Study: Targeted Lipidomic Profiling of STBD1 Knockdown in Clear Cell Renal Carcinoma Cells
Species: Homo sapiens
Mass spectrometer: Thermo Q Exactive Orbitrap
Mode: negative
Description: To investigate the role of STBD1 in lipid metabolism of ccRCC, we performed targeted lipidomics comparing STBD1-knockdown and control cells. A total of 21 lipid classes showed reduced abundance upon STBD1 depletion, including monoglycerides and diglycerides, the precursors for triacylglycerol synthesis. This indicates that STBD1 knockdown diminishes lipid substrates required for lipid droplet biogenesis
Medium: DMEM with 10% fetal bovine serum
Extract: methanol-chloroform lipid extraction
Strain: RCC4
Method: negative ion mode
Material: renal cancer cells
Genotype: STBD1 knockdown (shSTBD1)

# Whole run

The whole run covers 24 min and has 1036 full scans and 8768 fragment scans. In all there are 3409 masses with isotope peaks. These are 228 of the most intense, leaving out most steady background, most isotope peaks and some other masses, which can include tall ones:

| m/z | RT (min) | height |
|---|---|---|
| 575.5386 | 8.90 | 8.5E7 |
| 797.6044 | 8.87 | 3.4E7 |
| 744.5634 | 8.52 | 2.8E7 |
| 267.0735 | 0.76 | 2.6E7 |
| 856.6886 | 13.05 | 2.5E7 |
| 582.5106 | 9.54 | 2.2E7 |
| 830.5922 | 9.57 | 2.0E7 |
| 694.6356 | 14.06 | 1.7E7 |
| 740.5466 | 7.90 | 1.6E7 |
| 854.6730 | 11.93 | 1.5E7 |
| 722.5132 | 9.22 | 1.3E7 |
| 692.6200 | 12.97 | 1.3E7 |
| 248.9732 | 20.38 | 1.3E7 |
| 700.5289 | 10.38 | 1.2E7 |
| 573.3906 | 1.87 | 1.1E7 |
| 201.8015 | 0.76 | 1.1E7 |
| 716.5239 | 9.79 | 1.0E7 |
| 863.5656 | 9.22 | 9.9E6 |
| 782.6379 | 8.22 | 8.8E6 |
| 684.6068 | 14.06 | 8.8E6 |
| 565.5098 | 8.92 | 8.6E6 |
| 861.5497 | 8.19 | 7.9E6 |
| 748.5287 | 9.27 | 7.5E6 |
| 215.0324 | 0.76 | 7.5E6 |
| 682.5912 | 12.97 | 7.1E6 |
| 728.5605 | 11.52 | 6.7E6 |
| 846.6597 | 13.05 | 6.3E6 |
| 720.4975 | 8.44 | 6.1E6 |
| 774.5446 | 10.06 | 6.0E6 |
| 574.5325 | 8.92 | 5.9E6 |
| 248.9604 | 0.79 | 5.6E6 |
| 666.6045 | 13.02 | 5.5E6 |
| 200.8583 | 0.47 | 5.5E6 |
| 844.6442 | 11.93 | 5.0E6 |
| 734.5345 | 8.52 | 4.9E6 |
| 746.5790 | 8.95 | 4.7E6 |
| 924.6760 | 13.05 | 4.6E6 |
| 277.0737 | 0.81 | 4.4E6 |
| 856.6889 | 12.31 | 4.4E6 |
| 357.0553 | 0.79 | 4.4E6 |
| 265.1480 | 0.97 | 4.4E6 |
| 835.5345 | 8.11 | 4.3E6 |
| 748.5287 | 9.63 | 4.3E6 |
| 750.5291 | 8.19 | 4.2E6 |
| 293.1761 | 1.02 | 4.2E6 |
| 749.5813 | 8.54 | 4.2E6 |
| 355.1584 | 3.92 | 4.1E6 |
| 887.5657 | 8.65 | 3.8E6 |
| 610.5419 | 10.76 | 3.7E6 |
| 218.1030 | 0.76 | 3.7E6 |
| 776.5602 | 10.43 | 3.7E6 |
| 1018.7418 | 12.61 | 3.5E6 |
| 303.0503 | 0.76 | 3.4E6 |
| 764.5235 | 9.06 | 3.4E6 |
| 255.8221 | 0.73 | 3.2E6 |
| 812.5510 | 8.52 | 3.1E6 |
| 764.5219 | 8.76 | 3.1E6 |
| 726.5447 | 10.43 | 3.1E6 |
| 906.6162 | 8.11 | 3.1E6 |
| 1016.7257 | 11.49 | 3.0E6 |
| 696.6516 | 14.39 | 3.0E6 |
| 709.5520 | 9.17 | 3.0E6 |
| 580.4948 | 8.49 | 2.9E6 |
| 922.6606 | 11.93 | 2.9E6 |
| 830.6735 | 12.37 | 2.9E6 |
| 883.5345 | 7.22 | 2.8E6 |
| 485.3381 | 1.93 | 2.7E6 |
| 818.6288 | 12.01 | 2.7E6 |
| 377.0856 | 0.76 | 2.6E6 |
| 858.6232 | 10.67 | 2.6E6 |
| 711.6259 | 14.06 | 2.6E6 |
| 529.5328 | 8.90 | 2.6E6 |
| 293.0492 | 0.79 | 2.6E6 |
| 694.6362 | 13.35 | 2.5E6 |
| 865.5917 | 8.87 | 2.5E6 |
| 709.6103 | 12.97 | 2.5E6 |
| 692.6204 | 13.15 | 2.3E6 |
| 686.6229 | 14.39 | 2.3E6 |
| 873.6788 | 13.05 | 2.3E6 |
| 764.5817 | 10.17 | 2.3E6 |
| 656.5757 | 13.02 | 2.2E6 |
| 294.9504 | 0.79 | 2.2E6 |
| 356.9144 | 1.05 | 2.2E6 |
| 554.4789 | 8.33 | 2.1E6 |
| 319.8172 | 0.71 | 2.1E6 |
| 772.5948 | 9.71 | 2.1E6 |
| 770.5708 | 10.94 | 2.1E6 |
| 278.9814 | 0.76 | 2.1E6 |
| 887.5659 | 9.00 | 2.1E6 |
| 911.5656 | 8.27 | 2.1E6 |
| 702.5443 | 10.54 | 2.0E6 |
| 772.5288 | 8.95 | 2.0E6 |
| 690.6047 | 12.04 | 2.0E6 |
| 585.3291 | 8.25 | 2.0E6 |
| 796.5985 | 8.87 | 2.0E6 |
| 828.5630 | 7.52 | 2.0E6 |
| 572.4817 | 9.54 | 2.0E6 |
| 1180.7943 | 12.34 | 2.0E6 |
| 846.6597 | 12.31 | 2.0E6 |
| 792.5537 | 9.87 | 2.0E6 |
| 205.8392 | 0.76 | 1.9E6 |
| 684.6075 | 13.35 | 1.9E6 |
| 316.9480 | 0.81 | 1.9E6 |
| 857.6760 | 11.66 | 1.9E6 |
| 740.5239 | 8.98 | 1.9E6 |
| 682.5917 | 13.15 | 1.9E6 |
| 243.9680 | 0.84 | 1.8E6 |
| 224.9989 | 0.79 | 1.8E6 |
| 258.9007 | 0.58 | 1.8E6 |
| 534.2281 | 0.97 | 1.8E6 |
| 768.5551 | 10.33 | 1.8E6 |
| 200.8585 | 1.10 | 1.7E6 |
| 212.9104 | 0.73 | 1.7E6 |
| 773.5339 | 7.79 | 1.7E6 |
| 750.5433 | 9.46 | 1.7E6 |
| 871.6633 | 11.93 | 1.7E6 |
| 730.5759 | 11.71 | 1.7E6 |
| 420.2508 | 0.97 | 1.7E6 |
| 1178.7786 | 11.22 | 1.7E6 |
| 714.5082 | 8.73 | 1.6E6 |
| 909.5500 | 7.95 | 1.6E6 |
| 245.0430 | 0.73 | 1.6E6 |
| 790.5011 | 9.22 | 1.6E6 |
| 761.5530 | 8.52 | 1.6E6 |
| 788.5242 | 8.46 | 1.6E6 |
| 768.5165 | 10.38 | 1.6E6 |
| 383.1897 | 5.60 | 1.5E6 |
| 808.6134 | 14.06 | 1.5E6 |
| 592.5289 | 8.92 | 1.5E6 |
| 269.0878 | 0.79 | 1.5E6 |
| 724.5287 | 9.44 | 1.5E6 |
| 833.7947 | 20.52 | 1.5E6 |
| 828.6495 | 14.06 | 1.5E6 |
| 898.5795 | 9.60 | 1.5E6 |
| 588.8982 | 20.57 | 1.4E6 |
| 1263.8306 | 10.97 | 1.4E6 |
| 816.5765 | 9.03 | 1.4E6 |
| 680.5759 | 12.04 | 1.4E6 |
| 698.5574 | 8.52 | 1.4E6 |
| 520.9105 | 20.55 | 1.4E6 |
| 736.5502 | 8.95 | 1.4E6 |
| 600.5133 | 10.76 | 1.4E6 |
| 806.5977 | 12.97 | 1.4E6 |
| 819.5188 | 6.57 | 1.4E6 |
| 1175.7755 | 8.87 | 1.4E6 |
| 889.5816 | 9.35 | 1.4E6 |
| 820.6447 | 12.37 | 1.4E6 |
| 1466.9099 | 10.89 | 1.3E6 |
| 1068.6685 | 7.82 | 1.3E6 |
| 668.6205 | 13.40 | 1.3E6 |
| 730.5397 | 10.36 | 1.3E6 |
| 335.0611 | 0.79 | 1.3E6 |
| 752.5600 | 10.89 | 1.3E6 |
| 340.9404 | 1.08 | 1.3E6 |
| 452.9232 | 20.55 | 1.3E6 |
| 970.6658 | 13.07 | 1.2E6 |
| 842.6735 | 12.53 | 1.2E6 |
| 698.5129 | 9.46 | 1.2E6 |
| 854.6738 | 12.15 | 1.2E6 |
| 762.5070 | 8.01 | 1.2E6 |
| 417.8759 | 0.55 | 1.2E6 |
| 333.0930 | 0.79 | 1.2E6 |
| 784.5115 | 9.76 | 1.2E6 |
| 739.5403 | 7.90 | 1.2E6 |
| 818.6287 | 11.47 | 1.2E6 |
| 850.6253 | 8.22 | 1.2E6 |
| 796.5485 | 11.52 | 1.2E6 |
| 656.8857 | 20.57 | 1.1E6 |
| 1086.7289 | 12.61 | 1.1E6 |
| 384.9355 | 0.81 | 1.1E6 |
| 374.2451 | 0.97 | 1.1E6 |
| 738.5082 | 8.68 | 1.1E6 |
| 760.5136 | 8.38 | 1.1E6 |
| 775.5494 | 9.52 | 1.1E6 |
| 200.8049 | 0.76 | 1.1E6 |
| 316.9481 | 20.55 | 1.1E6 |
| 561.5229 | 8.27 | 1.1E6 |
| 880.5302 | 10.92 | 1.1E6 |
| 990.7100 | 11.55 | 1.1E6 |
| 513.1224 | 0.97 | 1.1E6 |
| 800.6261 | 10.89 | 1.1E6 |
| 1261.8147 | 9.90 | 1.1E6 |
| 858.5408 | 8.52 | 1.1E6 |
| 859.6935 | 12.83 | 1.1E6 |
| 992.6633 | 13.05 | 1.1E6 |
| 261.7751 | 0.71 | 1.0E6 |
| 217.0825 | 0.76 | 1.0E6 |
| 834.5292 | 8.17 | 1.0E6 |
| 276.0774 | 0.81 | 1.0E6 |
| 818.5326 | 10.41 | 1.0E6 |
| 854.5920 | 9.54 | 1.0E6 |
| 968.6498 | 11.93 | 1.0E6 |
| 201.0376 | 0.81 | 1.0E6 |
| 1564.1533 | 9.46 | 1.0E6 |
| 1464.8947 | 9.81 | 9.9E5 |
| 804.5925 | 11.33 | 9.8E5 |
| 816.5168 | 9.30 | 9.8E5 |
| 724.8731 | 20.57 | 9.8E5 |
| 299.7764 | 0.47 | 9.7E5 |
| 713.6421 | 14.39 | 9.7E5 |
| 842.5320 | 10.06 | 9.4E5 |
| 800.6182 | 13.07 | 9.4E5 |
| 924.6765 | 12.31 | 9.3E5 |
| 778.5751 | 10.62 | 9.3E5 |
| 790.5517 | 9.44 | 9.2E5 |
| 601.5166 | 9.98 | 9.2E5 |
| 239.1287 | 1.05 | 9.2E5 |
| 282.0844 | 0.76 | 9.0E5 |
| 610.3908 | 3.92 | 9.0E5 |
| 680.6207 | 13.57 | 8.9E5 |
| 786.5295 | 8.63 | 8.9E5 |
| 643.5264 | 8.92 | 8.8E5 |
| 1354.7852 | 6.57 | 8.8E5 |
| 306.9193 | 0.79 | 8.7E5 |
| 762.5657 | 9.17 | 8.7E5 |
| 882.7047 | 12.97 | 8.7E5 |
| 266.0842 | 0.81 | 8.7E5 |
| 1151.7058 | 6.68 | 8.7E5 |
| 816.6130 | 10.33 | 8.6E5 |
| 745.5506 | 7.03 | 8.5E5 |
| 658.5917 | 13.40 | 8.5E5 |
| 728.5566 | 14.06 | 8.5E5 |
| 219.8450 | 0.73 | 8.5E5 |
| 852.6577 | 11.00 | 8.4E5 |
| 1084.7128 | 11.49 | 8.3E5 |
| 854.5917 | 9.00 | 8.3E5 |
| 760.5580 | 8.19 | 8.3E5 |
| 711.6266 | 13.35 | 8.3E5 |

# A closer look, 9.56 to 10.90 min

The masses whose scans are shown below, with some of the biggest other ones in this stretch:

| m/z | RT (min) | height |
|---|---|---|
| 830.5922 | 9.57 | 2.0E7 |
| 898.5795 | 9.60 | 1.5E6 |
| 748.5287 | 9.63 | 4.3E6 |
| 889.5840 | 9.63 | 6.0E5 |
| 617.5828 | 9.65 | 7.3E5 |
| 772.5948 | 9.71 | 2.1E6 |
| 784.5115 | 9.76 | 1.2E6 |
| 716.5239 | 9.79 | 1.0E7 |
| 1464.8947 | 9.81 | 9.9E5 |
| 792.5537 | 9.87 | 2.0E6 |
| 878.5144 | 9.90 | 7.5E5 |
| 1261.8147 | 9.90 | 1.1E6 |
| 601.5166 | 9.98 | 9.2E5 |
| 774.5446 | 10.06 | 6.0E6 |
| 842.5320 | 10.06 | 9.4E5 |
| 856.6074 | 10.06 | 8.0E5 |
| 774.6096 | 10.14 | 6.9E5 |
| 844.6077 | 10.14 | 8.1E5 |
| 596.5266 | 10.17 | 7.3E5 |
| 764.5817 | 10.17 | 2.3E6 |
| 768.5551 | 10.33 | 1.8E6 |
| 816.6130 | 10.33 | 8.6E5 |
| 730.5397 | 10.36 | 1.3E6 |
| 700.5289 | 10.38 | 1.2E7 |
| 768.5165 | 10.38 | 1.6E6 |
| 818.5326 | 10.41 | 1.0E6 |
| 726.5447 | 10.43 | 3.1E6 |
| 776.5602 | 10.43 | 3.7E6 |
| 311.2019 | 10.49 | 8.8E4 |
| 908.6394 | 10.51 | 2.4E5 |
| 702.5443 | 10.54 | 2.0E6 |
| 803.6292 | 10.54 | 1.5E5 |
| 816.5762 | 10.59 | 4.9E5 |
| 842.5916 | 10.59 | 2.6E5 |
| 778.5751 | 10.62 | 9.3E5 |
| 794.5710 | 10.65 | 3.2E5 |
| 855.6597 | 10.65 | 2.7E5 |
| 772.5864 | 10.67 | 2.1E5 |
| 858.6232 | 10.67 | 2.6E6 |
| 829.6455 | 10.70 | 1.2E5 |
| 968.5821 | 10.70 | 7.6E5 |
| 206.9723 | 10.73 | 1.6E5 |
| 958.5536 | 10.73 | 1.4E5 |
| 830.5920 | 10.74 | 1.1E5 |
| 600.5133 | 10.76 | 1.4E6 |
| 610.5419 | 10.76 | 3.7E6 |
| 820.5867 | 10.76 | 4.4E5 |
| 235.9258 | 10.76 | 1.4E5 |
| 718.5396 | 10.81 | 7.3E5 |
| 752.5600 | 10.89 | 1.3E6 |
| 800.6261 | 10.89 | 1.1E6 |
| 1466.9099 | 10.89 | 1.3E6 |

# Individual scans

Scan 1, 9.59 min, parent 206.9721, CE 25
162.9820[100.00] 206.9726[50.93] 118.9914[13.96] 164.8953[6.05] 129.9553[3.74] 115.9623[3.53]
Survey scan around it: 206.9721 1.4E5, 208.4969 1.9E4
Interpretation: Likely inorganic or metal-containing ion. Confidence 0.80.

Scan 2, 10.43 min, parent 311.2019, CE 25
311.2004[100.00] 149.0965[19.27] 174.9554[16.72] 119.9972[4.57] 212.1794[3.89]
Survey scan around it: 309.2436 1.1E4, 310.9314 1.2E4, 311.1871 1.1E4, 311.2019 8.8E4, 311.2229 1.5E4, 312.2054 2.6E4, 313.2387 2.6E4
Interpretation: Best ion formula, uncertain: C21H27O2-.

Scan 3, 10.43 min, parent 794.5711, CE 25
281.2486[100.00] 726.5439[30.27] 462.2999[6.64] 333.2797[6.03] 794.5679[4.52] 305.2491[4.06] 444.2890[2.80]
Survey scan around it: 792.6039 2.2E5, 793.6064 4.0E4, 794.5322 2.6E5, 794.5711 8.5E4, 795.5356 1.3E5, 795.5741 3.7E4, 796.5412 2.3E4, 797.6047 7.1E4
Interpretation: C45H81NO8P-; most likely C45H82NO8P as [M-H]-. No structure assigned. Confidence 0.97. Likely class: Glycerophospholipids.
Annotated peaks:
- 281.2486 = C18H33O2-
- 305.2491 = C20H33O2-
- 333.2797 = C22H37O2-
- 462.2999 = C23H45NO6P-
- 726.5439 = C41H77NO7P- loss of C4H4O
- 794.5679 = C45H81NO8P- precursor

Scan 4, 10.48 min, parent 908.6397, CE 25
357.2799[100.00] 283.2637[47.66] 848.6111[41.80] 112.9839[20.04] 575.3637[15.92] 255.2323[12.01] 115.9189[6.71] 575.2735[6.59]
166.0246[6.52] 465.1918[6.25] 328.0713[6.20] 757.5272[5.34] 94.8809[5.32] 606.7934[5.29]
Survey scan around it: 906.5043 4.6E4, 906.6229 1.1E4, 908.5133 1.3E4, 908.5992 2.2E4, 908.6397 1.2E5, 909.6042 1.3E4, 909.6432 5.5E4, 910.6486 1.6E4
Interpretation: C51H91NO10P-; most likely C50H90NO8P as [M+HCOO]-. No structure assigned. Confidence 0.96. Likely class: Glycerophospholipids.
Annotated peaks:
- 255.2323 = C16H31O2-
- 283.2637 = C18H35O2-
- 357.2799 = C24H37O2-
- 465.1918 = C27H29O7-

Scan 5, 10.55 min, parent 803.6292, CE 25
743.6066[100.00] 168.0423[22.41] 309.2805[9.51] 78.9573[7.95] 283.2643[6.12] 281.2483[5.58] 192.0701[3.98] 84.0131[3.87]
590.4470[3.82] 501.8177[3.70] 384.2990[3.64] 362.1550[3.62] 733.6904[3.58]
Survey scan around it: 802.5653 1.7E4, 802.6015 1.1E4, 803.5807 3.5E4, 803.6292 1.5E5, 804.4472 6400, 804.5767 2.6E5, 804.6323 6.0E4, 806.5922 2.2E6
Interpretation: Fragments are those of a sphingomyelin. Mass fits SM 38:1;O2, C43H87N2O6P, as [M+HCOO]-.
Annotated peaks:
- 168.0423 = C4H11NO4P-
- 281.2483 = C18H33O2-
- 283.2643 = C18H35O2-
- 309.2805 = C20H37O2-
- 743.6066 = C42H84N2O6P- loss of C2H4O2

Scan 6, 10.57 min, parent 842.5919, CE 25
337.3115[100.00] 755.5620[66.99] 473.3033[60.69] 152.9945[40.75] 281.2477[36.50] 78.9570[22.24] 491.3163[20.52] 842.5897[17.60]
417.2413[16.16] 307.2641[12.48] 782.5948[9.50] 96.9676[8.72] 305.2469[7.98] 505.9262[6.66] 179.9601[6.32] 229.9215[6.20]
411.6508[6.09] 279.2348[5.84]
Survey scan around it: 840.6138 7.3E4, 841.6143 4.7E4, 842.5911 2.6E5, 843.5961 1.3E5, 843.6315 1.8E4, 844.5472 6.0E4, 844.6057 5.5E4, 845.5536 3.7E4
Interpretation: Level 3: PS 18:1_22:1 | C46H86NO10P | [M-H]-.
Annotated peaks:
- 281.2477 = C18H33O2-
- 307.2641 = C20H35O2-
- 337.3115 = C22H41O2-
- 417.2413 = C21H38O6P-
- 473.3033 = C25H46O6P-
- 491.3163 = C28H46NO4P-•
- 842.5897 = C46H85NO10P- precursor

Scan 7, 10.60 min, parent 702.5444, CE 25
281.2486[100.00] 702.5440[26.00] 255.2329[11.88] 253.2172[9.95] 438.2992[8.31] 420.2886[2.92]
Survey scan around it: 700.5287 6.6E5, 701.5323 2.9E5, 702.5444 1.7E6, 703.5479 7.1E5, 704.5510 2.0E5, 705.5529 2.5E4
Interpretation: Ion formula C39H77NO7P-; adduct and structure open. Confidence 1.00. Likely class: Glycerophospholipids.
Annotated peaks:
- 253.2172 = C16H29O2-
- 255.2329 = C16H31O2-
- 281.2486 = C18H33O2-
- 438.2992 = C21H45NO6P-
- 702.5440 = C39H77NO7P- precursor

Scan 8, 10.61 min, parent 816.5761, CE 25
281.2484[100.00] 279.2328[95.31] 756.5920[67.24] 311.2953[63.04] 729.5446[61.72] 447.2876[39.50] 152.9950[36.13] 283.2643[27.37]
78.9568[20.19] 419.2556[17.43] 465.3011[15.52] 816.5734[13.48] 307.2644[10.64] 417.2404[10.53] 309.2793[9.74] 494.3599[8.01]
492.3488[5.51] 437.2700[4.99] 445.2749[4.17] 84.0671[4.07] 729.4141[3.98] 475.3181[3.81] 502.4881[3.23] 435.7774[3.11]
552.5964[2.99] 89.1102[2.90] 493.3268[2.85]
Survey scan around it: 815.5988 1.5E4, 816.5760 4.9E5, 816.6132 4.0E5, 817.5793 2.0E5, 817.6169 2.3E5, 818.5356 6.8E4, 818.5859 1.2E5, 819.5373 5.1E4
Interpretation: Level 3: PS 18:1_20:0 | C44H84NO10P | [M-H]-. Double-bond positions are not determined.
Annotated peaks:
- 152.9950 = C3H6O5P-
- 279.2328 = C18H31O2-
- 281.2484 = C18H33O2-
- 283.2643 = C18H35O2-
- 307.2644 = C20H35O2-
- 309.2793 = C20H37O2-
- 311.2953 = C20H39O2-
- 417.2404 = C21H38O6P-
- 419.2556 = C21H40O6P-
- 437.2700 = C28H37O4-
- 445.2749 = C30H37O3-
- 447.2876 = C23H44O6P-
- 465.3011 = C26H44NO4P-•
- 729.5446 = C41H78O8P- loss of C3H5NO2
- 816.5734 = C44H83NO10P- precursor

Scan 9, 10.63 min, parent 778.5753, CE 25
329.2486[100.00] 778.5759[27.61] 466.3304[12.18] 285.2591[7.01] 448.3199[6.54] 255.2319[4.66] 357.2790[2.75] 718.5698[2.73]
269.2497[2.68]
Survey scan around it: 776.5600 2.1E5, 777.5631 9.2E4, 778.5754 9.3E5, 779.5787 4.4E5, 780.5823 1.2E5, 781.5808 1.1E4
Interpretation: Ion formula C45H81NO7P-; adduct and structure open. Confidence 1.00. Likely class: Glycerophospholipids.
Annotated peaks:
- 255.2319 = C16H31O2-
- 285.2591 = C21H33-
- 329.2486 = C22H33O2-
- 448.3199 = C23H47NO5P-
- 466.3304 = C23H49NO6P-
- 778.5759 = C45H81NO7P- precursor

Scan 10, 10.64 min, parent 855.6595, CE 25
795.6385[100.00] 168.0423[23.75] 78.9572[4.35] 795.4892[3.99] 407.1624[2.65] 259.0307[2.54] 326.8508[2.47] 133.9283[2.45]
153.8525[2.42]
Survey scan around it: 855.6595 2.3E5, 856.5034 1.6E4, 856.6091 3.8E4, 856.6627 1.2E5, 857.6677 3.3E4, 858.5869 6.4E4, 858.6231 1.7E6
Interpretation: Lipid: SM 42:3;O2 (C47H91N2O6P, [M+HCOO]-).
Annotated peaks:
- 168.0423 = C4H11NO4P-
- 795.6385 = C46H88N2O6P- loss of C2H4O2

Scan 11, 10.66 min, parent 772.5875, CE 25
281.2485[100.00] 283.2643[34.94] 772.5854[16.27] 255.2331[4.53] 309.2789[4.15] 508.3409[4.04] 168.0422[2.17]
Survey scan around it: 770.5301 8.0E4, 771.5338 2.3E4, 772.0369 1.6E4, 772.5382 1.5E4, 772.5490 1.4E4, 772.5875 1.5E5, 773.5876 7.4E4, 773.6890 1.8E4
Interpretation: Ion formula C43H83NO8P-; adduct and structure open. Confidence 1.00. Likely class: Glycerophospholipids.
Annotated peaks:
- 255.2331 = C16H31O2-
- 281.2485 = C18H33O2-
- 283.2643 = C18H35O2-
- 309.2789 = C20H37O2-
- 508.3409 = C25H51NO7P-
- 772.5854 = C43H83NO8P- precursor

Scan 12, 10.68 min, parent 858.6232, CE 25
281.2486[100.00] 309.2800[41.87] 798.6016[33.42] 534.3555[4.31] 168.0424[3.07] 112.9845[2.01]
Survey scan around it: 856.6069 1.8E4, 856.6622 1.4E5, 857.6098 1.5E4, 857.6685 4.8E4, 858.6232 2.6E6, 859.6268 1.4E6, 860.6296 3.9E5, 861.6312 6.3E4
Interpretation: PC 18:1_20:1, C46H88NO8P, [M+HCOO]-; phosphatidylcholine by its class-specific fragments.
Annotated peaks:
- 281.2486 = C18H33O2-
- 309.2800 = C20H37O2-
- 534.3555 = C27H53NO7P-
- 798.6016 = C45H85NO8P- loss of C2H4O2

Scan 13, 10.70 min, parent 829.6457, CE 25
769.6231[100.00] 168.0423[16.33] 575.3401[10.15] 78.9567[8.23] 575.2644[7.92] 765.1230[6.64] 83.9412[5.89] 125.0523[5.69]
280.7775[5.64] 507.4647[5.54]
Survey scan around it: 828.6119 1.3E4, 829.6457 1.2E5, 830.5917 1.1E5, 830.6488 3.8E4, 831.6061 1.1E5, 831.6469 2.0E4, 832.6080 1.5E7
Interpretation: Fragments are those of a sphingomyelin. Mass fits SM 40:2;O2, C45H89N2O6P, as [M+HCOO]-.
Annotated peaks:
- 168.0423 = C4H11NO4P-
- 507.4647 = C28H64N2O3P-
- 769.6231 = C44H86N2O6P- loss of C2H4O2

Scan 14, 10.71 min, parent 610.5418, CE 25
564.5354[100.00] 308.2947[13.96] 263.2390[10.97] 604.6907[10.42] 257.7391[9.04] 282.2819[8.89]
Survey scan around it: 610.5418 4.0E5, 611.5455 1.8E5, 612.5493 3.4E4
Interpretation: Ion formula C37H72NO5-; adduct and structure open. Confidence 1.00. Likely class: Sphingolipids.
Annotated peaks:
- 564.5354 = C36H70NO3- loss of CH2O2

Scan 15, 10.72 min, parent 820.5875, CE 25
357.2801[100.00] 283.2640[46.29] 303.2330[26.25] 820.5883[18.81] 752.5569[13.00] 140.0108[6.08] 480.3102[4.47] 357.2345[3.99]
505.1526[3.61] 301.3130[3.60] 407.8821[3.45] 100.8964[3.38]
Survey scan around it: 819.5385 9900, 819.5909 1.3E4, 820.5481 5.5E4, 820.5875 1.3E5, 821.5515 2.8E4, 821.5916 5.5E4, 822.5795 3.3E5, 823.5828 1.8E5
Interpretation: Fragments are those of a phosphatidylethanolamine. Mass fits PE 18:0_24:5, C47H84NO8P, as [M-H]-.
Annotated peaks:
- 140.0108 = C2H7NO4P-
- 283.2640 = C18H35O2-
- 303.2330 = C20H31O2-
- 357.2801 = C24H37O2-
- 480.3102 = C23H47NO7P-
- 820.5883 = C47H83NO8P- precursor

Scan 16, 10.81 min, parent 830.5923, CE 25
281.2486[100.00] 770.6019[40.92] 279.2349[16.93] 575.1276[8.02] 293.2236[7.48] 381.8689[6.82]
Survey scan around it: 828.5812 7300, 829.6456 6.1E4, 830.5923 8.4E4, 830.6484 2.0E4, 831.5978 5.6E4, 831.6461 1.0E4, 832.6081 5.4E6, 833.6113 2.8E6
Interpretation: Best ion formula, uncertain: C45H85NO10P-. A better scan would help confirm this. Confidence 0.73.
Annotated peaks:
- 281.2486 = C18H33O2-

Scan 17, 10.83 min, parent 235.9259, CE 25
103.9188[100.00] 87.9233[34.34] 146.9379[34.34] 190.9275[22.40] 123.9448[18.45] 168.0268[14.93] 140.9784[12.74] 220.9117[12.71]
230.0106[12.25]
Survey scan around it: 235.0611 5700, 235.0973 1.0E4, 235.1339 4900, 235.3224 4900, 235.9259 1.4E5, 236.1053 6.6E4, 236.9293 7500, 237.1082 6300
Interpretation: Likely inorganic or metal-containing ion. Confidence 0.80.

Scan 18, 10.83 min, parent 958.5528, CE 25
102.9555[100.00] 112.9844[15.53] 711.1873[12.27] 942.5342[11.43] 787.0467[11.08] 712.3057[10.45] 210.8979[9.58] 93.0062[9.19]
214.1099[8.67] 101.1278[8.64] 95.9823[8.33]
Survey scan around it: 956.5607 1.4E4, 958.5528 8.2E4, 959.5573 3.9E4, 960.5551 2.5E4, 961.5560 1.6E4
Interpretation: Best ion formula, uncertain: C52H80NO15-. Some main peaks are unassigned, so the spectrum may be mixed.

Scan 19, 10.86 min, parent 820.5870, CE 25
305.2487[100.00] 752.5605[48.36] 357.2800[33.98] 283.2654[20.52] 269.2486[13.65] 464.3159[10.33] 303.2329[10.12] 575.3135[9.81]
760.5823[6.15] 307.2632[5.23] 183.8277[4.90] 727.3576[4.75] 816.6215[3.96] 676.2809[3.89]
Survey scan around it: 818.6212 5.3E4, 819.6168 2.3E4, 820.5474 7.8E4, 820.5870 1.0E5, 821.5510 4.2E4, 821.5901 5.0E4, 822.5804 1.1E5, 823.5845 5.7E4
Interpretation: Probably PE 42:5, C47H84NO8P, as [M-H]-. Confidence 0.84.
Annotated peaks:
- 269.2486 = C17H33O2-
- 303.2329 = C20H31O2-
- 305.2487 = C20H33O2-
- 307.2632 = C20H35O2-
- 357.2800 = C24H37O2-
- 752.5605 = C43H79NO7P- loss of C4H4O

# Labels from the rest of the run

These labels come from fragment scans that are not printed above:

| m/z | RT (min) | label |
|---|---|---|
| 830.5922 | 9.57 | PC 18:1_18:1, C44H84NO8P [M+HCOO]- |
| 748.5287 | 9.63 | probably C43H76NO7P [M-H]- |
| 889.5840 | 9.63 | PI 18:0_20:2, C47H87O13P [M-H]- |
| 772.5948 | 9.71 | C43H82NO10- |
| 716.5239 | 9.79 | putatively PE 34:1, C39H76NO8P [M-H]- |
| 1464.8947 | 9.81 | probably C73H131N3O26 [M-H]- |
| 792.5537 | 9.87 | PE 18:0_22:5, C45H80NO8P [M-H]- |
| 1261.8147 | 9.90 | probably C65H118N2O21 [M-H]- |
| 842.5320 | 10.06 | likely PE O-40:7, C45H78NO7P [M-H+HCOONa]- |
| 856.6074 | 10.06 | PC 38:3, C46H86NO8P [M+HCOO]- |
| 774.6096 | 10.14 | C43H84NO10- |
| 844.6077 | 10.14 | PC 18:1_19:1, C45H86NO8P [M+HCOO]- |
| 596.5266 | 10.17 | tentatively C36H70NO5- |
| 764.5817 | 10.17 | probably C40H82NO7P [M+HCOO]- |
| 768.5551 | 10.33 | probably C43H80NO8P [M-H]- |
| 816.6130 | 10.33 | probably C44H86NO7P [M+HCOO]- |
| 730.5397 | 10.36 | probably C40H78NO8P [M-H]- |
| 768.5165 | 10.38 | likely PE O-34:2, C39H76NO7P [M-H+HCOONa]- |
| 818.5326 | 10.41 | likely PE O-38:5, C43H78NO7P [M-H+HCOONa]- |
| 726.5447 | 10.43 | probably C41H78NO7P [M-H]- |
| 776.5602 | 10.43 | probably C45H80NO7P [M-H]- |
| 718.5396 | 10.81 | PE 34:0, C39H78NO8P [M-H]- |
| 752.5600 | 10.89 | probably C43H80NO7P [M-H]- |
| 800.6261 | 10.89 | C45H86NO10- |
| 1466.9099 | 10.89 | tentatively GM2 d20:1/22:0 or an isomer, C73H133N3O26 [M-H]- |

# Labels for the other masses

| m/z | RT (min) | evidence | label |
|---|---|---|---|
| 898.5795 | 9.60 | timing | probably [M+HCOO+HCOONa]- of the molecule that gives 830.5922 (PC 18:1_18:1) |
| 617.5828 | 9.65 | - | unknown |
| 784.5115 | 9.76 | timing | probably [M-H+HCOONa]- of the molecule that gives 716.5239 (putatively PE 34:1) |
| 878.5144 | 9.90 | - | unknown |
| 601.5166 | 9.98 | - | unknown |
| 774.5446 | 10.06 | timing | probably [M-H]- of the molecule that gives 842.5320 (likely PE O-40:7) |
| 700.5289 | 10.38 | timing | probably [M-H]- of the molecule that gives 768.5165 (likely PE O-34:2) |
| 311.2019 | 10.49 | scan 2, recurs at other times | tentatively C21H27O2- (perhaps background, or a peak's tail) |
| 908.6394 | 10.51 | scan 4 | probably C50H90NO8P [M+HCOO]- |
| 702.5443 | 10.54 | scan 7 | C39H77NO7P- |
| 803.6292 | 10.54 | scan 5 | SM 38:1;O2, C43H87N2O6P [M+HCOO]- |
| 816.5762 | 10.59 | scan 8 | PS 18:1_20:0, C44H84NO10P [M-H]- |
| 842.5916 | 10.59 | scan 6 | PS 18:1_22:1, C46H86NO10P [M-H]- |
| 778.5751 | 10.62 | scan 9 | C45H81NO7P- |
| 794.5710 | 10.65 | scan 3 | probably C45H82NO8P [M-H]- |
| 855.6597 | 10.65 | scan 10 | SM 42:3;O2, C47H91N2O6P [M+HCOO]- |
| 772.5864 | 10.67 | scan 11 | C43H83NO8P- |
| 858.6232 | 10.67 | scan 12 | PC 18:1_20:1, C46H88NO8P [M+HCOO]- |
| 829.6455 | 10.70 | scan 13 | SM 40:2;O2, C45H89N2O6P [M+HCOO]- |
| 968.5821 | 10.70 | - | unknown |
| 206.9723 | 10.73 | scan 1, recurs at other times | probably an inorganic or metal-containing ion (perhaps background, or a peak's tail) |
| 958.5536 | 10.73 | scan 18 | tentatively C52H80NO15- (the spectrum may be mixed) |
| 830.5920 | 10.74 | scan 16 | tentatively C45H85NO10P- |
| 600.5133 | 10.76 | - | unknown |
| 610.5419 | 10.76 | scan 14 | C37H72NO5- |
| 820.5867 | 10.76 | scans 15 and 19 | PE 18:0_24:5, C47H84NO8P [M-H]- |
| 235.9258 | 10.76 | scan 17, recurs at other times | probably an inorganic or metal-containing ion (perhaps background, or a peak's tail) |

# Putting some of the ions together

- At 9.57 min, 2 masses probably come from one molecule, PC 18:1_18:1 (C44H84NO8P): 830.5922 [M+HCOO]- and 898.5795 [M+HCOO+HCOONa]-.
- At 9.79 min, 2 masses probably come from one molecule, putatively PE 34:1 (C39H76NO8P): 716.5239 [M-H]- and 784.5115 [M-H+HCOONa]-.
- At 10.06 min, 2 masses probably come from one molecule, likely PE O-40:7 (C45H78NO7P): 842.5320 [M-H+HCOONa]- and 774.5446 [M-H]-.
- At 10.38 min, 2 masses probably come from one molecule, likely PE O-34:2 (C39H76NO7P): 768.5165 [M-H+HCOONa]- and 700.5289 [M-H]-.